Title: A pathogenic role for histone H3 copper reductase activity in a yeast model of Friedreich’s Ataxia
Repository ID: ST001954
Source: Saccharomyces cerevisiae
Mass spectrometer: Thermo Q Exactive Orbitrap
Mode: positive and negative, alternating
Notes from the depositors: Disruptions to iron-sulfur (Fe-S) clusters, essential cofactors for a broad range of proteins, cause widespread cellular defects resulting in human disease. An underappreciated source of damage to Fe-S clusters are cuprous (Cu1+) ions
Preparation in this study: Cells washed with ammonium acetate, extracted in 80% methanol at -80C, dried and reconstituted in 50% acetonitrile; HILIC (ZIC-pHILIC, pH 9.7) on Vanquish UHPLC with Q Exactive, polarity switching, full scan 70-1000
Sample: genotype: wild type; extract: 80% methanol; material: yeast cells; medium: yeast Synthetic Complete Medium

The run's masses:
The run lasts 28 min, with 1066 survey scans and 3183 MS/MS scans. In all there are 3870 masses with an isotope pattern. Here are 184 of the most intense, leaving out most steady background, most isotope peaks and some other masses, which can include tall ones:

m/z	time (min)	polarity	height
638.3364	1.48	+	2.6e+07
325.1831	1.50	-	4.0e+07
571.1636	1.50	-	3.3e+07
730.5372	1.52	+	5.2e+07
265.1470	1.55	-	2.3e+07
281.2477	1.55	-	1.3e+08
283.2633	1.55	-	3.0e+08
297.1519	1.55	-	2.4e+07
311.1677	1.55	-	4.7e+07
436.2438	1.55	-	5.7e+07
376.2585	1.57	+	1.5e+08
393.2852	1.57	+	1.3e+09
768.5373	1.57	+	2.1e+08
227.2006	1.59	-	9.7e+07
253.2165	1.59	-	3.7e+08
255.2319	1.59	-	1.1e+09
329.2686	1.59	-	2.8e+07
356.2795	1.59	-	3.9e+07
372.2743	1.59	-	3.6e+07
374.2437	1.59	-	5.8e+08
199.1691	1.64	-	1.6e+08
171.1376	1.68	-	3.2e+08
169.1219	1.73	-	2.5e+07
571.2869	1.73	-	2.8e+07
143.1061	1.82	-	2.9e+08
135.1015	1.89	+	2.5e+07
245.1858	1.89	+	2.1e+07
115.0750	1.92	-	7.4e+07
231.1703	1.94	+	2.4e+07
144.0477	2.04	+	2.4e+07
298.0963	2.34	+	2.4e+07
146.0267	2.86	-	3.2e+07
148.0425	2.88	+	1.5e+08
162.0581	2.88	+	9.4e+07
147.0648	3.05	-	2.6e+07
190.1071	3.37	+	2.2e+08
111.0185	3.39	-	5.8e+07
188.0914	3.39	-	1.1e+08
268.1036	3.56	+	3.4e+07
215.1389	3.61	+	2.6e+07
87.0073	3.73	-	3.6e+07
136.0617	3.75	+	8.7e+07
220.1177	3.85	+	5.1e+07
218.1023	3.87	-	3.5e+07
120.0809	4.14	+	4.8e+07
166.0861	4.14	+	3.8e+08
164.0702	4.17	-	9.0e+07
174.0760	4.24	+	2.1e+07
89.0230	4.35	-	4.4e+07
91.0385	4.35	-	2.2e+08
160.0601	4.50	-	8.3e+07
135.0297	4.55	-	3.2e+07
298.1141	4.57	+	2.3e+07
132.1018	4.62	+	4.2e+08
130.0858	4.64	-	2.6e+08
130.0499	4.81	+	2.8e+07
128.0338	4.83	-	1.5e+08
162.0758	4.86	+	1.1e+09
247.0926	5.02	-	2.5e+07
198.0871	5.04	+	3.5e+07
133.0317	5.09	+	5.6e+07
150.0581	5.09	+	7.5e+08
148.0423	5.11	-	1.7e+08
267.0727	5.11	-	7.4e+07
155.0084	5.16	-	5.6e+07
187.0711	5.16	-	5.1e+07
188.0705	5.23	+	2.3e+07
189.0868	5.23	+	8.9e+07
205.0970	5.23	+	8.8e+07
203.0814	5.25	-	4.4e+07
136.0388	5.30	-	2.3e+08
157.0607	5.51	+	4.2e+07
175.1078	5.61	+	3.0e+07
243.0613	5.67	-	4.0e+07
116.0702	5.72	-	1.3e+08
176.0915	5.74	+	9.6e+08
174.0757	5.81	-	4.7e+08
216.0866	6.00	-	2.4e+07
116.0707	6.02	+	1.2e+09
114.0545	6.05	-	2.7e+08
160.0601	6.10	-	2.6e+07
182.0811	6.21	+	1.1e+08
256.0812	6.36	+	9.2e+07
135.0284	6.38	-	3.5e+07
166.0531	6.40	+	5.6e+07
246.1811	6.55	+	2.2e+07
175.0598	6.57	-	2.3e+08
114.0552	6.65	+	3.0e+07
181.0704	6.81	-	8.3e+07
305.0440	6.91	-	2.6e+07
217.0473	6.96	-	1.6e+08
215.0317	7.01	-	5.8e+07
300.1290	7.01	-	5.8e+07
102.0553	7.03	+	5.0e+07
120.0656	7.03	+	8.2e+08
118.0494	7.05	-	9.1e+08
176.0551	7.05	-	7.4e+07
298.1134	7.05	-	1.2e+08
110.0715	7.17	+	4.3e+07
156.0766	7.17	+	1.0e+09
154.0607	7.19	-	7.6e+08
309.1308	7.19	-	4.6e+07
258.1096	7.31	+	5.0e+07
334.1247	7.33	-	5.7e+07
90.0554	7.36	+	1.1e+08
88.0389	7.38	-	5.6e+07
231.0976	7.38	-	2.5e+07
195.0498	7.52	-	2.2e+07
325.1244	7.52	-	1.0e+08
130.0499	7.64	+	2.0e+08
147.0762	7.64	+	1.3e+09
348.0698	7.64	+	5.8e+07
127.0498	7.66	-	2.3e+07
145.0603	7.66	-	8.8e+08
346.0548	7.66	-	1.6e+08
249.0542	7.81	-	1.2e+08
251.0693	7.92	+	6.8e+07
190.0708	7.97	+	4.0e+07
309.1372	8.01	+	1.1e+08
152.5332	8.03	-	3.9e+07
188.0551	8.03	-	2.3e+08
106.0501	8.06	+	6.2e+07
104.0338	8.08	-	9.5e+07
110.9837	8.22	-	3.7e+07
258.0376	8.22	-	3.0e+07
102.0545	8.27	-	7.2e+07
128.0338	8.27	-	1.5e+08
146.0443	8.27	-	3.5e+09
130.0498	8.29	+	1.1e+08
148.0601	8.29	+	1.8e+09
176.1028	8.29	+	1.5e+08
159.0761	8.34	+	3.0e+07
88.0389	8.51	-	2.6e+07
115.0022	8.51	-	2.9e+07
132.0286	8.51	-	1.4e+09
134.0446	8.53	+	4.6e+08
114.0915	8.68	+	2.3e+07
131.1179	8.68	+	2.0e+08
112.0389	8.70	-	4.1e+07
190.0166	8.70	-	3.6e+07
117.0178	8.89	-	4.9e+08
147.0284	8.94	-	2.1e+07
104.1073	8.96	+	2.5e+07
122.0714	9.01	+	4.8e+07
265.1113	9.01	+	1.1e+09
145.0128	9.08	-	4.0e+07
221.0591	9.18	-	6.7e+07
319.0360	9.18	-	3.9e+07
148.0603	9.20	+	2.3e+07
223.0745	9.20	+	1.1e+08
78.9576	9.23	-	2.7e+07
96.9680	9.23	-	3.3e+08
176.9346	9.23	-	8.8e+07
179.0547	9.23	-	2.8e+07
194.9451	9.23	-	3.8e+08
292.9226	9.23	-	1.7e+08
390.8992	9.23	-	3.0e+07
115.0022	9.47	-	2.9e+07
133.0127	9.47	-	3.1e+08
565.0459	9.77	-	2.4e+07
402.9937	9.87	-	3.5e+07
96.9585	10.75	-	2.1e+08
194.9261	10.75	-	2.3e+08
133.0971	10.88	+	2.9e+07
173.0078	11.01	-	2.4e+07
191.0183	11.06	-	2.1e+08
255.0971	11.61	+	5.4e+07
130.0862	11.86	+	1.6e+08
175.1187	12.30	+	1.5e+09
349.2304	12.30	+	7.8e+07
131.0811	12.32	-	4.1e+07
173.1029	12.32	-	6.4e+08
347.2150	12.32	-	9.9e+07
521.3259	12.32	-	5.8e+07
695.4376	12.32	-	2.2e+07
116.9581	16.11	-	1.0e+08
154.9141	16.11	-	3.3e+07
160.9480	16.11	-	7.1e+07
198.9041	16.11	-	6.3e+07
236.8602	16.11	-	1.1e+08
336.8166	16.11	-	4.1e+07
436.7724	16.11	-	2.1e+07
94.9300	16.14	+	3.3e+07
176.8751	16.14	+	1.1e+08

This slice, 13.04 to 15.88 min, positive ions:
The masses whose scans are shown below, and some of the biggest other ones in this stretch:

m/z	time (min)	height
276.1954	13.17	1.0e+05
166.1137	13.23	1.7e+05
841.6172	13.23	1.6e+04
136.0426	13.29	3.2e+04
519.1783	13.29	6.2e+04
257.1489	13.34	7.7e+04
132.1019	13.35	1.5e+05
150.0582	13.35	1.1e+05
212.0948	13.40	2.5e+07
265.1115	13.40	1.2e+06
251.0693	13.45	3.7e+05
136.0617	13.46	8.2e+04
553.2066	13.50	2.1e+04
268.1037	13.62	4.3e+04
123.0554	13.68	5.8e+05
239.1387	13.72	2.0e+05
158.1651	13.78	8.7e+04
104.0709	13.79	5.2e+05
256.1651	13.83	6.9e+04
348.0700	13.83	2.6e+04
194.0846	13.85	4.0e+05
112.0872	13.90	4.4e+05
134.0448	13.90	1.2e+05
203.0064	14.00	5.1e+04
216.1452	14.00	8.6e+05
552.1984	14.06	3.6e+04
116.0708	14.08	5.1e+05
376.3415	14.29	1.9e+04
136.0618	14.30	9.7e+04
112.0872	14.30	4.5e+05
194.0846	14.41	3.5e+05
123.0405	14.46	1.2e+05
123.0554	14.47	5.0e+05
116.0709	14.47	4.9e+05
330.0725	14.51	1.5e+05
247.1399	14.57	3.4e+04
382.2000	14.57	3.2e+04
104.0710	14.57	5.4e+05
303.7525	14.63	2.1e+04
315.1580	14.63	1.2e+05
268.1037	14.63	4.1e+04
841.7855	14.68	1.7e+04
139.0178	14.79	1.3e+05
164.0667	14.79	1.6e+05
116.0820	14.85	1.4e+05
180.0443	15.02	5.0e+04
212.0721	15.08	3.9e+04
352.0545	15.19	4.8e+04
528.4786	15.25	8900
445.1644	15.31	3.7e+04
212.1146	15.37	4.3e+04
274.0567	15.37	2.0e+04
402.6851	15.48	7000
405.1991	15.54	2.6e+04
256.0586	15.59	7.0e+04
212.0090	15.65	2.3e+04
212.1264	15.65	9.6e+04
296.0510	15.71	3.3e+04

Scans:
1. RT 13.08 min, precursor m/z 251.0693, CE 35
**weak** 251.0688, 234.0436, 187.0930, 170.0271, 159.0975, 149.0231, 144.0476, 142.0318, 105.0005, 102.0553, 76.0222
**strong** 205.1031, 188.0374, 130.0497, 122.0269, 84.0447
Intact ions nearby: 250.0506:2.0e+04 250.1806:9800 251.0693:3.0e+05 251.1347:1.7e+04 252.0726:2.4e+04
Ion C8H15N2O5S+, likely [M+H]+ of C8H14N2O5S; structure open. (p = 0.99)

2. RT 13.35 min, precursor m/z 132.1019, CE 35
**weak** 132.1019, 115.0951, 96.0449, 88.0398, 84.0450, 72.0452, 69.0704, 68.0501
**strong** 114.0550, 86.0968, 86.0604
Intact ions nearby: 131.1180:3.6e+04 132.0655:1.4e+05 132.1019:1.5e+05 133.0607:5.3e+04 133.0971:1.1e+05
Losses from the precursor: CH2O2 to 86.0968, C2H6O to 86.0604. Ion C6H14NO2+, likely [M+H]+ of C6H13NO2; structure open. (p = 0.82) The spectrum may be mixed.
Possible structures for C6H13NO2 [M+H]+ (probability):
  Leucine, CC(C)CC(N)C(=O)O (9%)
  Isoleucine, CCC(C)C(N)C(=O)O (6%)
  2-(propylamino)propanoic acid, CCCNC(C)C(=O)O (3%)
  none of these (82%)

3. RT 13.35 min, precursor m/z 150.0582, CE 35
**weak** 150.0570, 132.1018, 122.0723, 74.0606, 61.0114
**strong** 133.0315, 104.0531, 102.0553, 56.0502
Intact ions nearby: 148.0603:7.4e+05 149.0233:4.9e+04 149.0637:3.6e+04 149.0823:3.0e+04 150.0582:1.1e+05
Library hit: Methionine; C5H11NO2S; [M+H]+; CSCCC(N)C(=O)O.

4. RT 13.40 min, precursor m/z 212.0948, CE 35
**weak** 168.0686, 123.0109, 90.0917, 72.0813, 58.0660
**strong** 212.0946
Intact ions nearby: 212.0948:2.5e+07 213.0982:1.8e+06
Ion formula C7H18NO4S+; adduct and structure open. (p = 1.00) Likely class: Organic sulfonic acids and derivatives.

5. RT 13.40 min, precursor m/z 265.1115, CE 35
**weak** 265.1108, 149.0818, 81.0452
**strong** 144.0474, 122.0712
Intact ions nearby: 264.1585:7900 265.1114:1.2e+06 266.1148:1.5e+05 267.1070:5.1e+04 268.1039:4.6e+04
Ion formula C12H17N4OS+; adduct and structure open. (p = 1.00)

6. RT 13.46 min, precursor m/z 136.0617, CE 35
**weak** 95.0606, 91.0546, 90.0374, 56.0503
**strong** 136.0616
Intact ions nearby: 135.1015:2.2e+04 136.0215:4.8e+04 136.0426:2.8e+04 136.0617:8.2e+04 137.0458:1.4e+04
Best ion formula, uncertain: C5H6N5+. The spectrum may be mixed.

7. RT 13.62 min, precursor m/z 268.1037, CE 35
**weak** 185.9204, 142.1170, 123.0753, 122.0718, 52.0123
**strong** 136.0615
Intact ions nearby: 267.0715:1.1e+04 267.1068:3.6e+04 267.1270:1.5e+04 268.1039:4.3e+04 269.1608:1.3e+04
Losses from the precursor: C5H8O4 to 136.0615. [M+H]+ of C10H13N5O4; a weak lead is Adenosine, Nc1ncnc2c1ncn2C1OC(CO)C(O)C1O or something close to it. (p = 0.54).
Possible structures for C10H13N5O4 [M+H]+ (probability):
  Adenosine, Nc1ncnc2c1ncn2C1OC(CO)C(O)C1O (19%)
  none of these (81%)

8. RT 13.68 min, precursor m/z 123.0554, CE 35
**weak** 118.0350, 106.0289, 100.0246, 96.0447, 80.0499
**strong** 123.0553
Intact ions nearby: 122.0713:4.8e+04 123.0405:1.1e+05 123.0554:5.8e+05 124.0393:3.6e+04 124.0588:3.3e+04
Losses from the precursor: NH3 to 106.0289, HCN to 96.0447, HNCO to 80.0499. Best ion formula, uncertain: C6H7N2O+.

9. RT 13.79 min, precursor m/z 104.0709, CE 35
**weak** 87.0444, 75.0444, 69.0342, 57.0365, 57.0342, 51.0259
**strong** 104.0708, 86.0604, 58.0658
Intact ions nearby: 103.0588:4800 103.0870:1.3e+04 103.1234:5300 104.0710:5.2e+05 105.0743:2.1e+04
Losses from the precursor: NH3 to 87.0444, H2O to 86.0604, CH2O2 to 58.0658. [M+H]+ of C4H9NO2; a weak lead is 3-aminoisobutanoic acid, CC(CN)C(=O)O or something close to it. (p = 0.68).
Possible structures for C4H9NO2 [M+H]+ (probability):
  3-aminoisobutanoic acid, CC(CN)C(=O)O (39%)
  none of these (61%)

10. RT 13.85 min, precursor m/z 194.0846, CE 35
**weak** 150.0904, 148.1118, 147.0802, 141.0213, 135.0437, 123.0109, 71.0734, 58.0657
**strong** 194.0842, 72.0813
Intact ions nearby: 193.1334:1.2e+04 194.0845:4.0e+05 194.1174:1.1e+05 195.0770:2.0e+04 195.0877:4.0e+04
[M+H-H2O]+ of C7H17NO4S; a weak lead is 3-[2-hydroxypropyl(methyl)amino]propane-1-sulfonic acid, CC(O)CN(C)CCCS(=O)(=O)O or something close to it. (p = 0.50).
Possible structures for C7H17NO4S [M+H-H2O]+ (probability):
  3-[2-hydroxypropyl(methyl)amino]propane-1-sulfonic acid, CC(O)CN(C)CCCS(=O)(=O)O (27%)
  C[N+](C)(CCO)CCCS(=O)(=O)[O-] (3%)
  none of these (70%)

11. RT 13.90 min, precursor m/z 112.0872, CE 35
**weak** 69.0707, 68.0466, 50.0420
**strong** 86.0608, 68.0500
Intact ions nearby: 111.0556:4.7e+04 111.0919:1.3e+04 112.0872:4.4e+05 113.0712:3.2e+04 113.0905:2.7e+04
Best ion formula, uncertain: C5H10N3+. (p = 0.61).
Possible structures for C5H9N3 [M+H]+ (probability):
  Histamine, NCCc1c[nH]cn1 (11%)
  none of these (89%)

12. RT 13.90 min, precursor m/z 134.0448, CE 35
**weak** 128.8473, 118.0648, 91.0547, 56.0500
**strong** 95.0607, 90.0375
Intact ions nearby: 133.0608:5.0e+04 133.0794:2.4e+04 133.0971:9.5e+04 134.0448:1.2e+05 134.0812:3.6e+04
Best ion formula, uncertain: C4H8NO4+. Some main peaks are unassigned, so the spectrum may be mixed.

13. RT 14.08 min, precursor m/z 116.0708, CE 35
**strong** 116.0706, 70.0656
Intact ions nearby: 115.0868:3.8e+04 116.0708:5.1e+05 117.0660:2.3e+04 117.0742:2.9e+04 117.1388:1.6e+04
Losses from the precursor: CH2O2 to 70.0656. Ion C5H10NO2+, likely [M+H]+ of C5H9NO2; structure open. (p = 0.77). Likely class: Carboxylic acids and derivatives.
Possible structures for C5H9NO2 [M+H]+ (probability):
  Proline, O=C(O)C1CCCN1 (32%)
  Allylglycine, C=CCC(N)C(=O)O (4%)
  none of these (64%)

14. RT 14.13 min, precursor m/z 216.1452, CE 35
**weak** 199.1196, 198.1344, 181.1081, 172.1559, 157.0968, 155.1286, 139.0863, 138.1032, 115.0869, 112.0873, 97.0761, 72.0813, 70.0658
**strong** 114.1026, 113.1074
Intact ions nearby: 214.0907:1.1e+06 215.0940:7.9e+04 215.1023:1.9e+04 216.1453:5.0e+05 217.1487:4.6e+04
Ion C8H18N5O2+, likely [M+H]+ of C8H17N5O2; structure open. (p = 0.93)

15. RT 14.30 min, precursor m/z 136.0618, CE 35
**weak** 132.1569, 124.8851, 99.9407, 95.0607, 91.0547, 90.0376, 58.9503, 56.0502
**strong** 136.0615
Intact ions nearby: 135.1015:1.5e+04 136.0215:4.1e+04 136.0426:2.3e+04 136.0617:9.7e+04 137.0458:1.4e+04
Best ion formula, uncertain: C5H6N5+.

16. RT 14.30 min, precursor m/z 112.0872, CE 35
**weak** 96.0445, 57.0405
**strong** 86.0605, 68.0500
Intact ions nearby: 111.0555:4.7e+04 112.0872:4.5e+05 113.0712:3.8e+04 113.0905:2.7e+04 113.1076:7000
Ion C5H10N3+, likely [M+H]+ of C5H9N3; structure open. (p = 0.84).
Possible structures for C5H9N3 [M+H]+ (probability):
  Histamine, NCCc1c[nH]cn1 (24%)
  none of these (76%)

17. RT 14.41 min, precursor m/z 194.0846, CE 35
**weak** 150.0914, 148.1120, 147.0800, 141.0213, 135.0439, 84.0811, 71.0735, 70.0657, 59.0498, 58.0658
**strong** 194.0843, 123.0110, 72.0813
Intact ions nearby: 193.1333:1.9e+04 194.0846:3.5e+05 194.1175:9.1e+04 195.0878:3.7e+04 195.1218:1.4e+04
[M+H-H2O]+ of C7H17NO4S; a weak lead is 3-[2-hydroxypropyl(methyl)amino]propane-1-sulfonic acid, CC(O)CN(C)CCCS(=O)(=O)O or something close to it. (p = 0.50).
Possible structures for C7H17NO4S [M+H-H2O]+ (probability):
  3-[2-hydroxypropyl(methyl)amino]propane-1-sulfonic acid, CC(O)CN(C)CCCS(=O)(=O)O (27%)
  C[N+](C)(CCO)CCCS(=O)(=O)[O-] (3%)
  none of these (70%)

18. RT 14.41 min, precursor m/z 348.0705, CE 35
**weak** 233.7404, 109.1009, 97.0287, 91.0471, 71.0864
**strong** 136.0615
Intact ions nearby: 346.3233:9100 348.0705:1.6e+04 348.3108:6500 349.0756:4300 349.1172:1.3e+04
[M+H]+ of C10H14N5O7P; a weak lead is adenosine 5'-monophosphate, Nc1ncnc2c1ncn2C1OC(COP(=O)(O)O)C(O)C1O or something close to it. (p = 0.53).
Possible structures for C10H14N5O7P [M+H]+ (probability):
  adenosine 5'-monophosphate, Nc1ncnc2c1ncn2C1OC(COP(=O)(O)O)C(O)C1O (48%)
  2'-Deoxyguanosine 5'-monophosphate, Nc1nc(O)c2ncn(C3CC(O)C(COP(=O)(O)O)O3)c2n1 (15%)
  3'-AMP, Nc1ncnc2c1ncn2C1OC(CO)C(OP(=O)(O)O)C1O (6%)
  2'-Adenylic acid, Nc1ncnc2c1ncn2C1OC(CO)C(O)C1OP(=O)(O)O (5%)
  none of these (26%)

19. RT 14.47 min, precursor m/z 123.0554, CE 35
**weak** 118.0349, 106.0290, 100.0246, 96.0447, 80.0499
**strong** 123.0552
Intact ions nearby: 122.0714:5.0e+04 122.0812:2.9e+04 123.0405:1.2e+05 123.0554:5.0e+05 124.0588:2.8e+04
Losses from the precursor: HCN to 96.0447, HNCO to 80.0499. Best ion formula, uncertain: C6H7N2O+.

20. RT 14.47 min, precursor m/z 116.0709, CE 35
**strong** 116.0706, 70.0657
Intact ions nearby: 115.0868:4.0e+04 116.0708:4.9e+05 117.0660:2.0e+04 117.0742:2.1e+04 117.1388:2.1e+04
Losses from the precursor: CH2O2 to 70.0657. Ion C5H10NO2+, likely [M+H]+ of C5H9NO2; structure open. (p = 0.77).
Possible structures for C5H9NO2 [M+H]+ (probability):
  Proline, O=C(O)C1CCCN1 (32%)
  none of these (68%)

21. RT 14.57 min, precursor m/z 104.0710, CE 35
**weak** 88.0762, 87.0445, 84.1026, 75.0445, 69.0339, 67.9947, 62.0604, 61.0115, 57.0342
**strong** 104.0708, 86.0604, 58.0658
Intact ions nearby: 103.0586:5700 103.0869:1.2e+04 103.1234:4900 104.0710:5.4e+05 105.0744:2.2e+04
Losses from the precursor: NH3 to 87.0445, H2O to 86.0604, CH2O2 to 58.0658. [M+H]+ of C4H9NO2; a weak lead is 3-aminoisobutanoic acid, CC(CN)C(=O)O or something close to it. (p = 0.68).
Possible structures for C4H9NO2 [M+H]+ (probability):
  3-aminoisobutanoic acid, CC(CN)C(=O)O (39%)
  none of these (61%)

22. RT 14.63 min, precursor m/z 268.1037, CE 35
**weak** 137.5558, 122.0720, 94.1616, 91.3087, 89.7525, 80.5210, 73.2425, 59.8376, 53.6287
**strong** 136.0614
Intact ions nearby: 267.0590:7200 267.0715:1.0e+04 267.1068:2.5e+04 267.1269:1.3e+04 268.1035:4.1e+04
Losses from the precursor: C5H8O4 to 136.0614. Ion formula C10H14N5O4+; adduct and structure open. (p = 0.99)

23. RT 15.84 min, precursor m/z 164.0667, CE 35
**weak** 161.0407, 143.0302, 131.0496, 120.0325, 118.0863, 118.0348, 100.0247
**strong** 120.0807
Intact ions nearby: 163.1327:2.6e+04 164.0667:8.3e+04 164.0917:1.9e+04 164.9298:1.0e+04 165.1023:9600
No annotation.

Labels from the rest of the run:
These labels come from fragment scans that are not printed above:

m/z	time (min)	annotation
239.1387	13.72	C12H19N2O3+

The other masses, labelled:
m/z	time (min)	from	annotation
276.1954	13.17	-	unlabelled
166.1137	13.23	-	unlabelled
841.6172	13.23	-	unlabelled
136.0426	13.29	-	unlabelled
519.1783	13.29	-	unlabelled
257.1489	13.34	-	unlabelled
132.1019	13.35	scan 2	probably C6H13NO2 [M+H]+ (the spectrum may be mixed)
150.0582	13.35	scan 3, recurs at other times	putatively Methionine, C5H11NO2S [M+H]+ (perhaps background, or a peak's tail)
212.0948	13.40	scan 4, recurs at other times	C7H18NO4S+ (perhaps background, or a peak's tail)
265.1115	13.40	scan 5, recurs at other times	C12H17N4OS+ (perhaps background, or a peak's tail)
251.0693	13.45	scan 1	probably C8H14N2O5S [M+H]+
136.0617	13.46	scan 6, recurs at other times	tentatively C5H6N5+ (the spectrum may be mixed) (perhaps background, or a peak's tail)
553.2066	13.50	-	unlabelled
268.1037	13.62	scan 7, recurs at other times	tentatively Adenosine or an isomer, C10H13N5O4 [M+H]+ (perhaps background, or a peak's tail)
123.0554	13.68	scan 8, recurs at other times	tentatively C6H7N2O+ (perhaps background, or a peak's tail)
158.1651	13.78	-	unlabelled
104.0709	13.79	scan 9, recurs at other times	tentatively 3-aminoisobutanoic acid or an isomer, C4H9NO2 [M+H]+ (perhaps background, or a peak's tail)
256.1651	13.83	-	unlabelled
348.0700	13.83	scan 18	tentatively adenosine 5'-monophosphate or an isomer, C10H14N5O7P [M+H]+
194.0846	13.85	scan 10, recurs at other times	tentatively 3-[2-hydroxypropyl(methyl)amino]propane-1-sulfonic acid or an isomer, C7H17NO4S [M+H-H2O]+, usually a lab contaminant (perhaps background, or a peak's tail)
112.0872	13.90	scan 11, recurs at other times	tentatively C5H10N3+ (perhaps background, or a peak's tail)
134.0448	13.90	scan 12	tentatively C4H8NO4+ (the spectrum may be mixed)
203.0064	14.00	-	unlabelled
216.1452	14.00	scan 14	probably C8H17N5O2 [M+H]+
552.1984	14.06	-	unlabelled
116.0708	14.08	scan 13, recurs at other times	probably C5H9NO2 [M+H]+ (perhaps background, or a peak's tail)
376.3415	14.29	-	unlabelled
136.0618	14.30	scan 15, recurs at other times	tentatively C5H6N5+ (perhaps background, or a peak's tail)
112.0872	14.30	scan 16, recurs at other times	probably C5H9N3 [M+H]+ (perhaps background, or a peak's tail)
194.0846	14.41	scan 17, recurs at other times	tentatively 3-[2-hydroxypropyl(methyl)amino]propane-1-sulfonic acid or an isomer, C7H17NO4S [M+H-H2O]+, usually a lab contaminant (perhaps background, or a peak's tail)
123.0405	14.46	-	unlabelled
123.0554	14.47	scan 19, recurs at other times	tentatively C6H7N2O+ (perhaps background, or a peak's tail)
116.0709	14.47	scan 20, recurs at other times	probably C5H9NO2 [M+H]+ (perhaps background, or a peak's tail)
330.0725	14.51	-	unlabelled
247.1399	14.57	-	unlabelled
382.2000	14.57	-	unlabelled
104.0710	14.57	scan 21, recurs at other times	tentatively 3-aminoisobutanoic acid or an isomer, C4H9NO2 [M+H]+ (perhaps background, or a peak's tail)
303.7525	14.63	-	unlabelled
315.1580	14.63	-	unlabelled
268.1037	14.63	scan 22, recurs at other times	C10H14N5O4+ (perhaps background, or a peak's tail)
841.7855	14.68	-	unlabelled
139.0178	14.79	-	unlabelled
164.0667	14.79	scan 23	unlabelled
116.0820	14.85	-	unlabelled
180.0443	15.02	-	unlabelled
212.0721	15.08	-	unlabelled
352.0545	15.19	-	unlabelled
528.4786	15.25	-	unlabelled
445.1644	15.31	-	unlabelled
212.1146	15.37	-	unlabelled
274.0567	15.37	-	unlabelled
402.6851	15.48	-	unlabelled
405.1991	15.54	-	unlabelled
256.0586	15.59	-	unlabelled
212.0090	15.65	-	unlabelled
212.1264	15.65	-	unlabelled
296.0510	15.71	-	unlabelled